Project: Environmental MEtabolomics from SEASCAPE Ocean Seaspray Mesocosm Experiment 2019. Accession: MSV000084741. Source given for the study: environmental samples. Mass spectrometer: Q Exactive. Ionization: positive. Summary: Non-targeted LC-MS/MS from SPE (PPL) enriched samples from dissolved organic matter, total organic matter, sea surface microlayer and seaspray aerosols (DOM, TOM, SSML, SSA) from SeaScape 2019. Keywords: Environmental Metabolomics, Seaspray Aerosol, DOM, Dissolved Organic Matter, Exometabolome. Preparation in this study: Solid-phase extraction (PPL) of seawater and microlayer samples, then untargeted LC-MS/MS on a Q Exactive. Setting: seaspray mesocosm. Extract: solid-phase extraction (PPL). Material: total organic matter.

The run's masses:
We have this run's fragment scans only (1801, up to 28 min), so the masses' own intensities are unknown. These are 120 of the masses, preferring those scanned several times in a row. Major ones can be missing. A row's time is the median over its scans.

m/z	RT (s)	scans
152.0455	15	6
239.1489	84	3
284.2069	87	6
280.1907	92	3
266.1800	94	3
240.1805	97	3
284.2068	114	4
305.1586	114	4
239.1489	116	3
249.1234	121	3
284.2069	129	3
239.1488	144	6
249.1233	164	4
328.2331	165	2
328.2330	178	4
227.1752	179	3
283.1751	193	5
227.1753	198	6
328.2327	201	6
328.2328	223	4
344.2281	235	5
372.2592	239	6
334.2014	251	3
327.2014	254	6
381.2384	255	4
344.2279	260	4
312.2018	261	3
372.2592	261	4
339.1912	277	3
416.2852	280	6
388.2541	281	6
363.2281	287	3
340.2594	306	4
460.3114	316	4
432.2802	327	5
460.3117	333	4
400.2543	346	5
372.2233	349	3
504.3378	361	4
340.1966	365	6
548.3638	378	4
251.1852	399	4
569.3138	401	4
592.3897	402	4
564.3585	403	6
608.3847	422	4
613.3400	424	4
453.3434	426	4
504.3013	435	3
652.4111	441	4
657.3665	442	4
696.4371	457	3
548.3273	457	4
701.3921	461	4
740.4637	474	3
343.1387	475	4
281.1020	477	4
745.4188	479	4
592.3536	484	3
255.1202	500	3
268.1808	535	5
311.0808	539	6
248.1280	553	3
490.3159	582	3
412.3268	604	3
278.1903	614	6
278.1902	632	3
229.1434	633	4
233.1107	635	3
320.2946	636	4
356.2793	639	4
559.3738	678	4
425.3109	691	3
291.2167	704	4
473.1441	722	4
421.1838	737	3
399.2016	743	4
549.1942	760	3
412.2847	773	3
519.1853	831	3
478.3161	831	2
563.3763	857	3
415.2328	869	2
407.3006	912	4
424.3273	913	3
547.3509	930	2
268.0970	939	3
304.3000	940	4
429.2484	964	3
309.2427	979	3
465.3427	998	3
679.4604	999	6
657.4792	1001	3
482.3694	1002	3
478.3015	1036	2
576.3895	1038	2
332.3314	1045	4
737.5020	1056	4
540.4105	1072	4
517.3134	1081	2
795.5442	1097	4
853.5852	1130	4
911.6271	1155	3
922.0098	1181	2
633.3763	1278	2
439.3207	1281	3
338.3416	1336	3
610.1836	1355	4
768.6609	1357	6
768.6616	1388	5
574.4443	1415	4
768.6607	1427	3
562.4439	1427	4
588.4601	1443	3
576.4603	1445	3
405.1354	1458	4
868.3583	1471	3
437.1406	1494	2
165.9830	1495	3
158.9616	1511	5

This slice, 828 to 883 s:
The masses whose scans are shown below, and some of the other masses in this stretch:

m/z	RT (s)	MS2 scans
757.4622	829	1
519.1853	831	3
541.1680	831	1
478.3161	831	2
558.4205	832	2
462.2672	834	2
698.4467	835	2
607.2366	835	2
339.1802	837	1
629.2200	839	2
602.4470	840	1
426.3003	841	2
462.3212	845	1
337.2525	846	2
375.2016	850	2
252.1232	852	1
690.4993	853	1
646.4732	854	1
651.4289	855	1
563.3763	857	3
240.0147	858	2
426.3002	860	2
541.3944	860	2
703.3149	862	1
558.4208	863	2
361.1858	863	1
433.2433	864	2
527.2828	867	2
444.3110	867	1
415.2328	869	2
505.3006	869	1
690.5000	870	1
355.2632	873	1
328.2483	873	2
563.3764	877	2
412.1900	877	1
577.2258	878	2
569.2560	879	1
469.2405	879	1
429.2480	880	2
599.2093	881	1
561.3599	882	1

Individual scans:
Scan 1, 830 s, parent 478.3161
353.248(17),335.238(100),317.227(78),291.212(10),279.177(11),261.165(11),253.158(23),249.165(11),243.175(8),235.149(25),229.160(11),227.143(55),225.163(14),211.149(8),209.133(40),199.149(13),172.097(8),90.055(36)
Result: Ion C27H44NO6+, likely [M+H]+ of C27H43NO6; structure open.
Assigned peaks:
90.055 = C3H8NO2+
172.097 = C8H14NO3+
199.149 = C15H19+
209.133 = C16H17+
225.163 = C17H21+
227.143 = C16H19O+
235.149 = C18H19+
243.175 = C17H23O+
253.158 = C18H21O+
317.227 = C24H29+
335.238 = C24H31O+
353.248 = C24H33O2+

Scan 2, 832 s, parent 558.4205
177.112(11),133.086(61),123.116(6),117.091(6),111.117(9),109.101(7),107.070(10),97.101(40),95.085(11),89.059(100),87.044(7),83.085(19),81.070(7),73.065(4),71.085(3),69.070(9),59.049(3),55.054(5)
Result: Ion C27H60NO10+, likely [M+NH4]+ of C27H56O10; structure open.
Assigned peaks:
55.054 = C4H7+
69.070 = C5H9+
81.070 = C6H9+
83.085 = C6H11+
87.044 = C4H7O2+
89.059 = C4H9O2+
95.085 = C7H11+
97.101 = C7H13+
107.070 = C4H11O3+
109.101 = C8H13+
111.117 = C8H15+
117.091 = C6H13O2+
123.116 = C9H15+
133.086 = C6H13O3+
177.112 = C8H17O4+
Structure candidates for C27H56O10 [M+NH4]+, most likely first:
OCCCCCCCCCCCOCCOCCOCCOCCOCCOCCOCCOCCO (in silico) 9%
CCCCCCCCCC(O)COCCOCCOCCOCCOCCOCCOCCOCCO 6%
none of these 85%

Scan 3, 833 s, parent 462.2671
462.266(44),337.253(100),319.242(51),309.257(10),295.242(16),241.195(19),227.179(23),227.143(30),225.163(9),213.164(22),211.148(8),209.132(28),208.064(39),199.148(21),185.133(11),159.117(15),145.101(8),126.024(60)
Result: Best ion formula, uncertain: C26H40NO4S+.
Assigned peaks:
145.101 = C11H13+
159.117 = C12H15+
185.133 = C14H17+
199.148 = C15H19+
208.064 = C7H14NO4S+
209.132 = C16H17+
211.148 = C16H19+
213.164 = C16H21+
225.163 = C17H21+
227.143 = C16H19O+
227.179 = C17H23+
241.195 = C18H25+
295.242 = C22H31+
309.257 = C23H33+
319.242 = C24H31+
337.253 = C24H33O+
462.266 = precursor

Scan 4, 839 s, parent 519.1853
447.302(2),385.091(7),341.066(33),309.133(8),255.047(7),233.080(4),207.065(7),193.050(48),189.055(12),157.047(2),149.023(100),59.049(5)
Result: Best ion formula, uncertain: C26H31O11+.
Assigned peaks:
59.049 = C3H7O+
149.023 = C8H5O3+
189.055 = C11H9O3+
193.050 = C10H9O4+
207.065 = C11H11O4+
233.080 = C13H13O4+
309.133 = C16H21O6+
341.066 = C18H13O7+
385.091 = C20H17O8+

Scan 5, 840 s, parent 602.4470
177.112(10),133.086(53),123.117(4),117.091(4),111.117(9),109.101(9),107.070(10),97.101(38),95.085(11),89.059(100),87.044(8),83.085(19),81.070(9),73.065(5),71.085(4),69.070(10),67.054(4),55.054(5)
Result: Ion C29H64NO11+, likely [M+NH4]+ of C29H60O11; structure open.
Assigned peaks:
55.054 = C4H7+
69.070 = C5H9+
73.065 = C4H9O+
81.070 = C6H9+
83.085 = C6H11+
87.044 = C4H7O2+
89.059 = C4H9O2+
95.085 = C7H11+
97.101 = C7H13+
107.070 = C4H11O3+
109.101 = C8H13+
111.117 = C8H15+
117.091 = C6H13O2+
133.086 = C6H13O3+
177.112 = C8H17O4+
Structure candidates for C29H60O11 [M+NH4]+, most likely first:
CCCCCCCCCCCCC(OO)OCCOCCOCCOCCOCCOCCOCCOCCO 17%
OCCCCCCCCCCCOCCOCCOCCOCCOCCOCCOCCOCCOCCO (in silico) 12%
CCCCCCCCCC(O)COCCOCCOCCOCCOCCOCCOCCOCCOCCO 7%
none of these 64%

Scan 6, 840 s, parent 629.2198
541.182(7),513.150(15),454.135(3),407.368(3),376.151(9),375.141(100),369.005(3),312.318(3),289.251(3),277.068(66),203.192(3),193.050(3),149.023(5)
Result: Ion C30H38NaO13+, likely [M+Na]+ of C30H38O13; structure open.
Assigned peaks:
149.023 = C8H5O3+
277.068 = C12H14NaO6+
375.141 = C18H24NaO7+

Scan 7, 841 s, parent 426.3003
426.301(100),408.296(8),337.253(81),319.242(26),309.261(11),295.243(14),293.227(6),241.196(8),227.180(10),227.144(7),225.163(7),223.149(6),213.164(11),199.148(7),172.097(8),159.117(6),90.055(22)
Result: Ion formula C27H40NO3+; adduct and structure open.
Assigned peaks:
90.055 = C3H8NO2+
159.117 = C12H15+
172.097 = C8H14NO3+
199.148 = C15H19+
213.164 = C16H21+
223.149 = C17H19+
225.163 = C17H21+
227.144 = C16H19O+
227.180 = C17H23+
241.196 = C18H25+
293.227 = C22H29+
319.242 = C24H31+
337.253 = C24H33O+
426.301 = precursor

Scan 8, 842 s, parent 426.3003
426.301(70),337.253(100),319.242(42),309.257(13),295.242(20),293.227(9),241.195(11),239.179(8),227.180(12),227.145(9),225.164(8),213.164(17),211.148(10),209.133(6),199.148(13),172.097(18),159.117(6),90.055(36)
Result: Ion formula C27H40NO3+; adduct and structure open.
Assigned peaks:
90.055 = C3H8NO2+
159.117 = C12H15+
172.097 = C8H14NO3+
199.148 = C15H19+
209.133 = C16H17+
211.148 = C16H19+
213.164 = C16H21+
225.164 = C17H21+
227.180 = C17H23+
239.179 = C18H23+
241.195 = C18H25+
293.227 = C22H29+
295.242 = C22H31+
309.257 = C23H33+
319.242 = C24H31+
337.253 = C24H33O+
426.301 = precursor

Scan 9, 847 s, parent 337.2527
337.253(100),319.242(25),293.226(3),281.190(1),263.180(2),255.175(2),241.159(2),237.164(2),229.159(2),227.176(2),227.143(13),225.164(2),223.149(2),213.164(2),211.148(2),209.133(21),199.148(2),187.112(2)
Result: Best ion formula, uncertain: C24H33O+.
Assigned peaks:
187.112 = C13H15O+
199.148 = C15H19+
209.133 = C16H17+
211.148 = C16H19+
213.164 = C16H21+
223.149 = C17H19+
225.164 = C17H21+
227.143 = C16H19O+
229.159 = C16H21O+
237.164 = C18H21+
241.159 = C17H21O+
255.175 = C18H23O+
263.180 = C20H23+
281.190 = C20H25O+
293.226 = C22H29+
319.242 = C24H31+
337.253 = precursor

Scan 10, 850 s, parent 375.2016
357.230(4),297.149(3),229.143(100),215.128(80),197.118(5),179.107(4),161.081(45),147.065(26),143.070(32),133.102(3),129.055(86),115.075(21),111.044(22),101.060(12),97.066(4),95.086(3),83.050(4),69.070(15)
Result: Ion C18H31O8+, likely [M+H]+ of C18H30O8; structure open. Class: Carboxylic acids and derivatives.
Assigned peaks:
69.070 = C5H9+
83.050 = C5H7O+
101.060 = C5H9O2+
111.044 = C6H7O2+
115.075 = C6H11O2+
129.055 = C6H9O3+
143.070 = C7H11O3+
147.065 = C6H11O4+
161.081 = C7H13O4+
197.118 = C11H17O3+
215.128 = C11H19O4+
229.143 = C12H21O4+

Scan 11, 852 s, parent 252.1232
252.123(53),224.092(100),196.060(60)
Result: [M+H]+ of C13H17NO4, probably CCOC(=O)c1cc(C(=O)OCC)c(C)nc1C.
Assigned peaks:
196.060 = C9H10NO4+
224.092 = C11H14NO4+
252.123 = precursor
Structure candidates for C13H17NO4 [M+H]+, most likely first:
CCOC(=O)c1cc(C(=O)OCC)c(C)nc1C 73%
diethyl 2-ethylpyridine-3,5-dicarboxylate, CCOC(=O)c1cnc(CC)c(C(=O)OCC)c1 8%
none of these 19%

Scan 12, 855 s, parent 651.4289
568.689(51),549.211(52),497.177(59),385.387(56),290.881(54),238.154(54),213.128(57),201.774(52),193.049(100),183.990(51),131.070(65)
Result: Ion formula C31H64NaO12+; adduct and structure open. This ion alone may not settle the call.

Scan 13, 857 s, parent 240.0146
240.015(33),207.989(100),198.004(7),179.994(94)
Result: [M+H]+ of C10H9NO2S2, probably methyl 2-(1,3-benzothiazol-2-ylsulfanyl)acetate, COC(=O)CSc1nc2ccccc2s1.
Assigned peaks:
179.994 = C8H6NS2+ (piece *CSc1nc2ccccc2s1)
198.004 = C8H8NOS2+
207.989 = C9H6NOS2+
240.015 = precursor
Structure candidates for C10H9NO2S2 [M+H]+, most likely first:
methyl 2-(1,3-benzothiazol-2-ylsulfanyl)acetate, COC(=O)CSc1nc2ccccc2s1 80%
none of these 20%

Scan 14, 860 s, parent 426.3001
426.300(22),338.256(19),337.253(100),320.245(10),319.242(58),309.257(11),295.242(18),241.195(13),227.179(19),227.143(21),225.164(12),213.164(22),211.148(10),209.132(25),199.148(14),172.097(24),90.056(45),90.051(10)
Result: Ion C27H40NO3+, likely [M+H-2H2O]+ of C27H43NO5; structure open. Class: Steroids and steroid derivatives.
Assigned peaks:
172.097 = C8H14NO3+
199.148 = C15H19+
209.132 = C16H17+
211.148 = C16H19+
213.164 = C16H21+
225.164 = C17H21+
227.143 = C16H19O+
227.179 = C17H23+
241.195 = C18H25+
295.242 = C22H31+
309.257 = C23H33+
319.242 = C24H31+
337.253 = C24H33O+
426.300 = precursor

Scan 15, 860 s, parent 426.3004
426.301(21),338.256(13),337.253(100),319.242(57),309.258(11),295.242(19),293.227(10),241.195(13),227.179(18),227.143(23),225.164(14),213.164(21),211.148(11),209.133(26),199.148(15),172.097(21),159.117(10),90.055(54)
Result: Ion C27H40NO3+, likely [M+H-2H2O]+ of C27H43NO5; structure open.
Assigned peaks:
90.055 = C3H8NO2+
159.117 = C12H15+
172.097 = C8H14NO3+
199.148 = C15H19+
209.133 = C16H17+
211.148 = C16H19+
213.164 = C16H21+
225.164 = C17H21+
227.143 = C16H19O+
227.179 = C17H23+
241.195 = C18H25+
293.227 = C22H29+
295.242 = C22H31+
309.258 = C23H33+
319.242 = C24H31+
337.253 = C24H33O+
426.301 = precursor

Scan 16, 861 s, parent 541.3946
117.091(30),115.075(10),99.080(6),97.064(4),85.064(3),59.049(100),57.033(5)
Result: C27H56O10, seen as [M+H]+. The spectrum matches PPG (9), CC(O)COC(C)COC(C)COC(C)COC(C)COC(C)COC(C)COC(C)COC(C)CO (MSI level 2).
Assigned peaks:
57.033 = C3H5O+
59.049 = C3H7O+
99.080 = C6H11O+
115.075 = C6H11O2+
117.091 = C6H13O2+

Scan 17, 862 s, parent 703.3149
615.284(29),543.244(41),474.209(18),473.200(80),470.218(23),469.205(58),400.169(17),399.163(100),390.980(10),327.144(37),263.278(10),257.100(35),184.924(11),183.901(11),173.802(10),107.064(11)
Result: Ion C31H52NaO16+, likely [M+Na]+ of C31H52O16; structure open. This ion alone may not settle the call.
Assigned peaks:
257.100 = C10H18NaO6+
327.144 = C16H23O7+
473.200 = C20H34NaO11+
474.209 = C22H34O11+•
543.244 = C26H39O12+

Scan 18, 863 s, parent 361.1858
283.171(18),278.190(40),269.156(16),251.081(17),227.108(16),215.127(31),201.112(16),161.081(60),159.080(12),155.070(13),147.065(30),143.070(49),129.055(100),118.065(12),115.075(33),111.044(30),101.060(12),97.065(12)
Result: Ion C17H29O8+, likely [M+H]+ of C17H28O8; structure open. This scan alone may not settle the call.
Assigned peaks:
97.065 = C6H9O+
101.060 = C5H9O2+
111.044 = C6H7O2+
115.075 = C6H11O2+
129.055 = C6H9O3+
143.070 = C7H11O3+
147.065 = C6H11O4+
155.070 = C8H11O3+
159.080 = C11H11O+
161.081 = C7H13O4+
201.112 = C10H17O4+
215.127 = C11H19O4+

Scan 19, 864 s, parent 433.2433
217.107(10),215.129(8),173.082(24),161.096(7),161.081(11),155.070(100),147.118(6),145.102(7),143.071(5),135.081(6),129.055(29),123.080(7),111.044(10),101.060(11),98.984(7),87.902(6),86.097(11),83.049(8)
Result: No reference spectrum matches. No confident formula. Fragments with one fitting formula: 155.070 C8H11O3+, 143.071 C7H11O3+, 129.055 C6H9O3+, 123.080 C8H11O+, 111.044 C6H7O2+, 101.060 C5H9O2+, 86.097 C5H12N+, 83.049 C5H7O+.

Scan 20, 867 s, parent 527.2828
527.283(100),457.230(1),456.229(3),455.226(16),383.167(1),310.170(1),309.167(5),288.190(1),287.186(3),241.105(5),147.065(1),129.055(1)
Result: Ion C25H44NaO10+, likely [M+Na]+ of C25H44O10; structure open.
Assigned peaks:
129.055 = C6H9O3+
147.065 = C6H11O4+
241.105 = C10H18NaO5+
287.186 = C15H27O5+
309.167 = C15H26NaO5+
383.167 = C17H28NaO8+
527.283 = precursor
Structure candidates for C25H44O10 [M+Na]+, most likely first:
CCC(O)COC(=O)CCCCC(=O)OCC(C)(C)COC(=O)CCCCC(=O)OCC(O)CC (in silico) 9%
CC(C)(COC(=O)CCCCC(=O)OCCCCO)COC(=O)CCCCC(=O)OCCCCO (in silico) 3%
none of these 88%

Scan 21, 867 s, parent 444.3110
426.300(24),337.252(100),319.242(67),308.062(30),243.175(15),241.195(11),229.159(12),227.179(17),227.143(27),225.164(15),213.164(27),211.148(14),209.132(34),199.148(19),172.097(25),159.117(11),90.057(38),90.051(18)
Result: Likely Ala-CA, CC(NC(=O)CCC(C)C1CCC2C3C(O)CC4CC(O)CCC4(C)C3CC(O)C12C)C(=O)O or a close isomer (C27H45NO6, [M+H-2H2O]+). Class: Steroids and steroid derivatives.
Assigned peaks:
159.117 = C12H15+
172.097 = C8H14NO3+
199.148 = C15H19+
209.132 = C16H17+
211.148 = C16H19+
213.164 = C16H21+
225.164 = C17H21+
227.143 = C16H19O+
227.179 = C17H23+
229.159 = C16H21O+
241.195 = C18H25+
243.175 = C17H23O+
319.242 = C24H31+
337.252 = C24H33O+
426.300 = C27H40NO3+
Structure candidates for C27H45NO6 [M+H-2H2O]+, most likely first:
Ala-CA, CC(NC(=O)CCC(C)C1CCC2C3C(O)CC4CC(O)CCC4(C)C3CC(O)C12C)C(=O)O 23%
Cholylsarcosine, CC(CCC(=O)N(C)CC(=O)O)C1CCC2C3C(O)CC4CC(O)CCC4(C)C3CC(O)C12C 16%
none of these 61%

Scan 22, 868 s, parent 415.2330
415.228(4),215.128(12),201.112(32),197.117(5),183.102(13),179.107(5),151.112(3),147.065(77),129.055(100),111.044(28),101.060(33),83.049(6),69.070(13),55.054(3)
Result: Ion C21H35O8+, likely [M+H]+ of C21H34O8; structure open.
Assigned peaks:
69.070 = C5H9+
83.049 = C5H7O+
101.060 = C5H9O2+
111.044 = C6H7O2+
129.055 = C6H9O3+
147.065 = C6H11O4+
179.107 = C11H15O2+
183.102 = C10H15O3+
197.117 = C11H17O3+
201.112 = C10H17O4+
215.128 = C11H19O4+
415.228 = precursor

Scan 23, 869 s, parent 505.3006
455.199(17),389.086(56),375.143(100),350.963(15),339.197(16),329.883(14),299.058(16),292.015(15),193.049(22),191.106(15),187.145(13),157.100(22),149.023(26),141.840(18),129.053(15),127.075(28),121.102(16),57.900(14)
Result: Appears at about the same time as scan 20, and the two masses fit one molecule, C25H44O10, as [M+Na]+ there and [M+H]+ here. That would make the ion C25H45O10+.

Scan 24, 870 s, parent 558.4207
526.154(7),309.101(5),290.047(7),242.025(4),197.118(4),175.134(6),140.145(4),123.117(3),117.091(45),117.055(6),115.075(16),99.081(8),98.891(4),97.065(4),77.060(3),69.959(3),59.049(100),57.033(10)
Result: Elutes with scan 16, and the two masses fit one molecule, C27H56O10, as [M+H]+ there and [M+NH4]+ here. C27H56O10, seen as [M+NH4]+; assigned to PPG (9), CC(O)COC(C)COC(C)COC(C)COC(C)COC(C)COC(C)COC(C)COC(C)CO.
Assigned peaks:
57.033 = C3H5O+
59.049 = C3H7O+
99.081 = C6H11O+
115.075 = C6H11O2+
117.055 = C5H9O3+
117.091 = C6H13O2+
175.134 = C9H19O3+
197.118 = C11H17O3+
Structure candidates for C27H56O10 [M+NH4]+, most likely first:
PPG (9), CC(O)COC(C)COC(C)COC(C)COC(C)COC(C)COC(C)COC(C)COC(C)CO 94%
none of these 6%

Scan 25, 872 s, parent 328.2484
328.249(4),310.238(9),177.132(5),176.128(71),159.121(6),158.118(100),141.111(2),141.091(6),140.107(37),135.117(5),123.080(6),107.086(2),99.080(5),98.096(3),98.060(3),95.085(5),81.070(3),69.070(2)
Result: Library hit: C1CCCC(=O)NC(CC(C)C)C(O)CC(=O)OC(C)CCC1; C18H33NO4; [M+H]+.
Assigned peaks:
107.086 = C8H11+
123.080 = C8H11O+
135.117 = C10H15+
140.107 = C8H14NO+
158.118 = C8H16NO2+
176.128 = C8H18NO3+
310.238 = C18H32NO3+
328.249 = precursor

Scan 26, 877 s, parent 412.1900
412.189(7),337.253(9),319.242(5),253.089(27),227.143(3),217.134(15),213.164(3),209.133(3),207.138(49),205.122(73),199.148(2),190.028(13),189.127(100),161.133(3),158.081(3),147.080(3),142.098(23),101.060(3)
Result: Ion C19H30N3O5S+, likely [M+H]+ of C19H29N3O5S; structure open.
Assigned peaks:
142.098 = C6H12N3O+
189.127 = C13H17O+
205.122 = C13H17O2+
207.138 = C13H19O2+
217.134 = C13H17N2O+
253.089 = C13H17O3S+
412.189 = precursor

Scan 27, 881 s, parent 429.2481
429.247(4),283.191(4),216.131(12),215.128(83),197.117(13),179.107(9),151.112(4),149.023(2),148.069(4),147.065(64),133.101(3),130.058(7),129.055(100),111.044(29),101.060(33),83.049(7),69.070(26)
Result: Ion formula C22H37O8+; adduct and structure open.
Assigned peaks:
69.070 = C5H9+
83.049 = C5H7O+
101.060 = C5H9O2+
111.044 = C6H7O2+
129.055 = C6H9O3+
147.065 = C6H11O4+
151.112 = C10H15O+
179.107 = C11H15O2+
197.117 = C11H17O3+
215.128 = C11H19O4+
283.191 = C16H27O4+
429.247 = precursor

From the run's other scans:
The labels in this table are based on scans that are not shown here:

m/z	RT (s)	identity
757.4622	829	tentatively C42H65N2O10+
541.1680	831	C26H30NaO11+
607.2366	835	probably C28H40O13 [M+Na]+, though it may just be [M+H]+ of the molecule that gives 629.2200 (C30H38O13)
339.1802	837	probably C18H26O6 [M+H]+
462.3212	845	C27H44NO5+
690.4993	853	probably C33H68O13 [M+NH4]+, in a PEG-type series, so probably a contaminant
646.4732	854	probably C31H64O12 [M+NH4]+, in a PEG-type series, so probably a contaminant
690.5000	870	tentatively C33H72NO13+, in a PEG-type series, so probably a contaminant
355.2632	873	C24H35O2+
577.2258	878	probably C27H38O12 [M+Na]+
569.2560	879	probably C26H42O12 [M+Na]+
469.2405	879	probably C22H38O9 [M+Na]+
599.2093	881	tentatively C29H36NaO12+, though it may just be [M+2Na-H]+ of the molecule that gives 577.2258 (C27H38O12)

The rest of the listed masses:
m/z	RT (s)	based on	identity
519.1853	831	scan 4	tentatively C26H31O11+
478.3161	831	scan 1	probably C27H43NO6 [M+H]+
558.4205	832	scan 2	probably C27H56O10 [M+NH4]+, in a PEG-type series, so probably a contaminant
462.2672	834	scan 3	tentatively C26H40NO4S+
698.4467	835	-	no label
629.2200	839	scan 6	probably C30H38O13 [M+Na]+
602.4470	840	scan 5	probably C29H60O11 [M+NH4]+, in a PEG-type series, so probably a contaminant
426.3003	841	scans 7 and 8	C27H40NO3+
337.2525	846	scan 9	tentatively C24H33O+
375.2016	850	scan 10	probably C18H30O8 [M+H]+
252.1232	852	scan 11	likely CCOC(=O)c1cc(C(=O)OCC)c(C)nc1C, C13H17NO4 [M+H]+
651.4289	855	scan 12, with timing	probably [M+Na]+ of the molecule that gives 646.4732 (C31H64O12), in a PEG-type series, so probably a contaminant
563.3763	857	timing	probably [M+Na]+ of the molecule that gives 541.3944 (putatively PPG (9)), usually a lab contaminant
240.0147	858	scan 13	likely methyl 2-(1,3-benzothiazol-2-ylsulfanyl)acetate, C10H9NO2S2 [M+H]+, usually a lab contaminant
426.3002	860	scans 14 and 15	probably C27H43NO5 [M+H-2H2O]+
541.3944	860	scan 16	putatively PPG (9), C27H56O10 [M+H]+, usually a lab contaminant
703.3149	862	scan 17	probably C31H52O16 [M+Na]+
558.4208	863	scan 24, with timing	probably [M+NH4]+ of the molecule that gives 541.3944 (putatively PPG (9)), usually a lab contaminant
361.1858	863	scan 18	probably C17H28O8 [M+H]+
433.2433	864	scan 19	no label
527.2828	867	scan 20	probably C25H44O10 [M+Na]+
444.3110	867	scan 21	likely Ala-CA or an isomer, C27H45NO6 [M+H-2H2O]+
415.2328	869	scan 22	probably C21H34O8 [M+H]+
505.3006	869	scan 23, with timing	probably [M+H]+ of the molecule that gives 527.2828 (C25H44O10)
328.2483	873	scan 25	putatively CC(C)CC1NC(=O)CCCCCCCC(C)OC(=O)CC1O, C18H33NO4 [M+H]+
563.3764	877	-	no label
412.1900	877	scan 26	probably C19H29N3O5S [M+H]+
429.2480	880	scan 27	C22H37O8+
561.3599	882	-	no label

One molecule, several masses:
- At 854 s, 2 masses probably come from one molecule, C31H64O12, in a PEG-type series, so probably a contaminant: 646.4732 [M+NH4]+ and 651.4289 [M+Na]+.
- At 860 s, 3 masses probably come from one molecule, putatively PPG (9) (C27H56O10), usually a lab contaminant: 541.3944 [M+H]+, 563.3763 [M+Na]+ and 558.4208 [M+NH4]+.
- At 867 s, 2 masses probably come from one molecule, C25H44O10: 527.2828 [M+Na]+ and 505.3006 [M+H]+.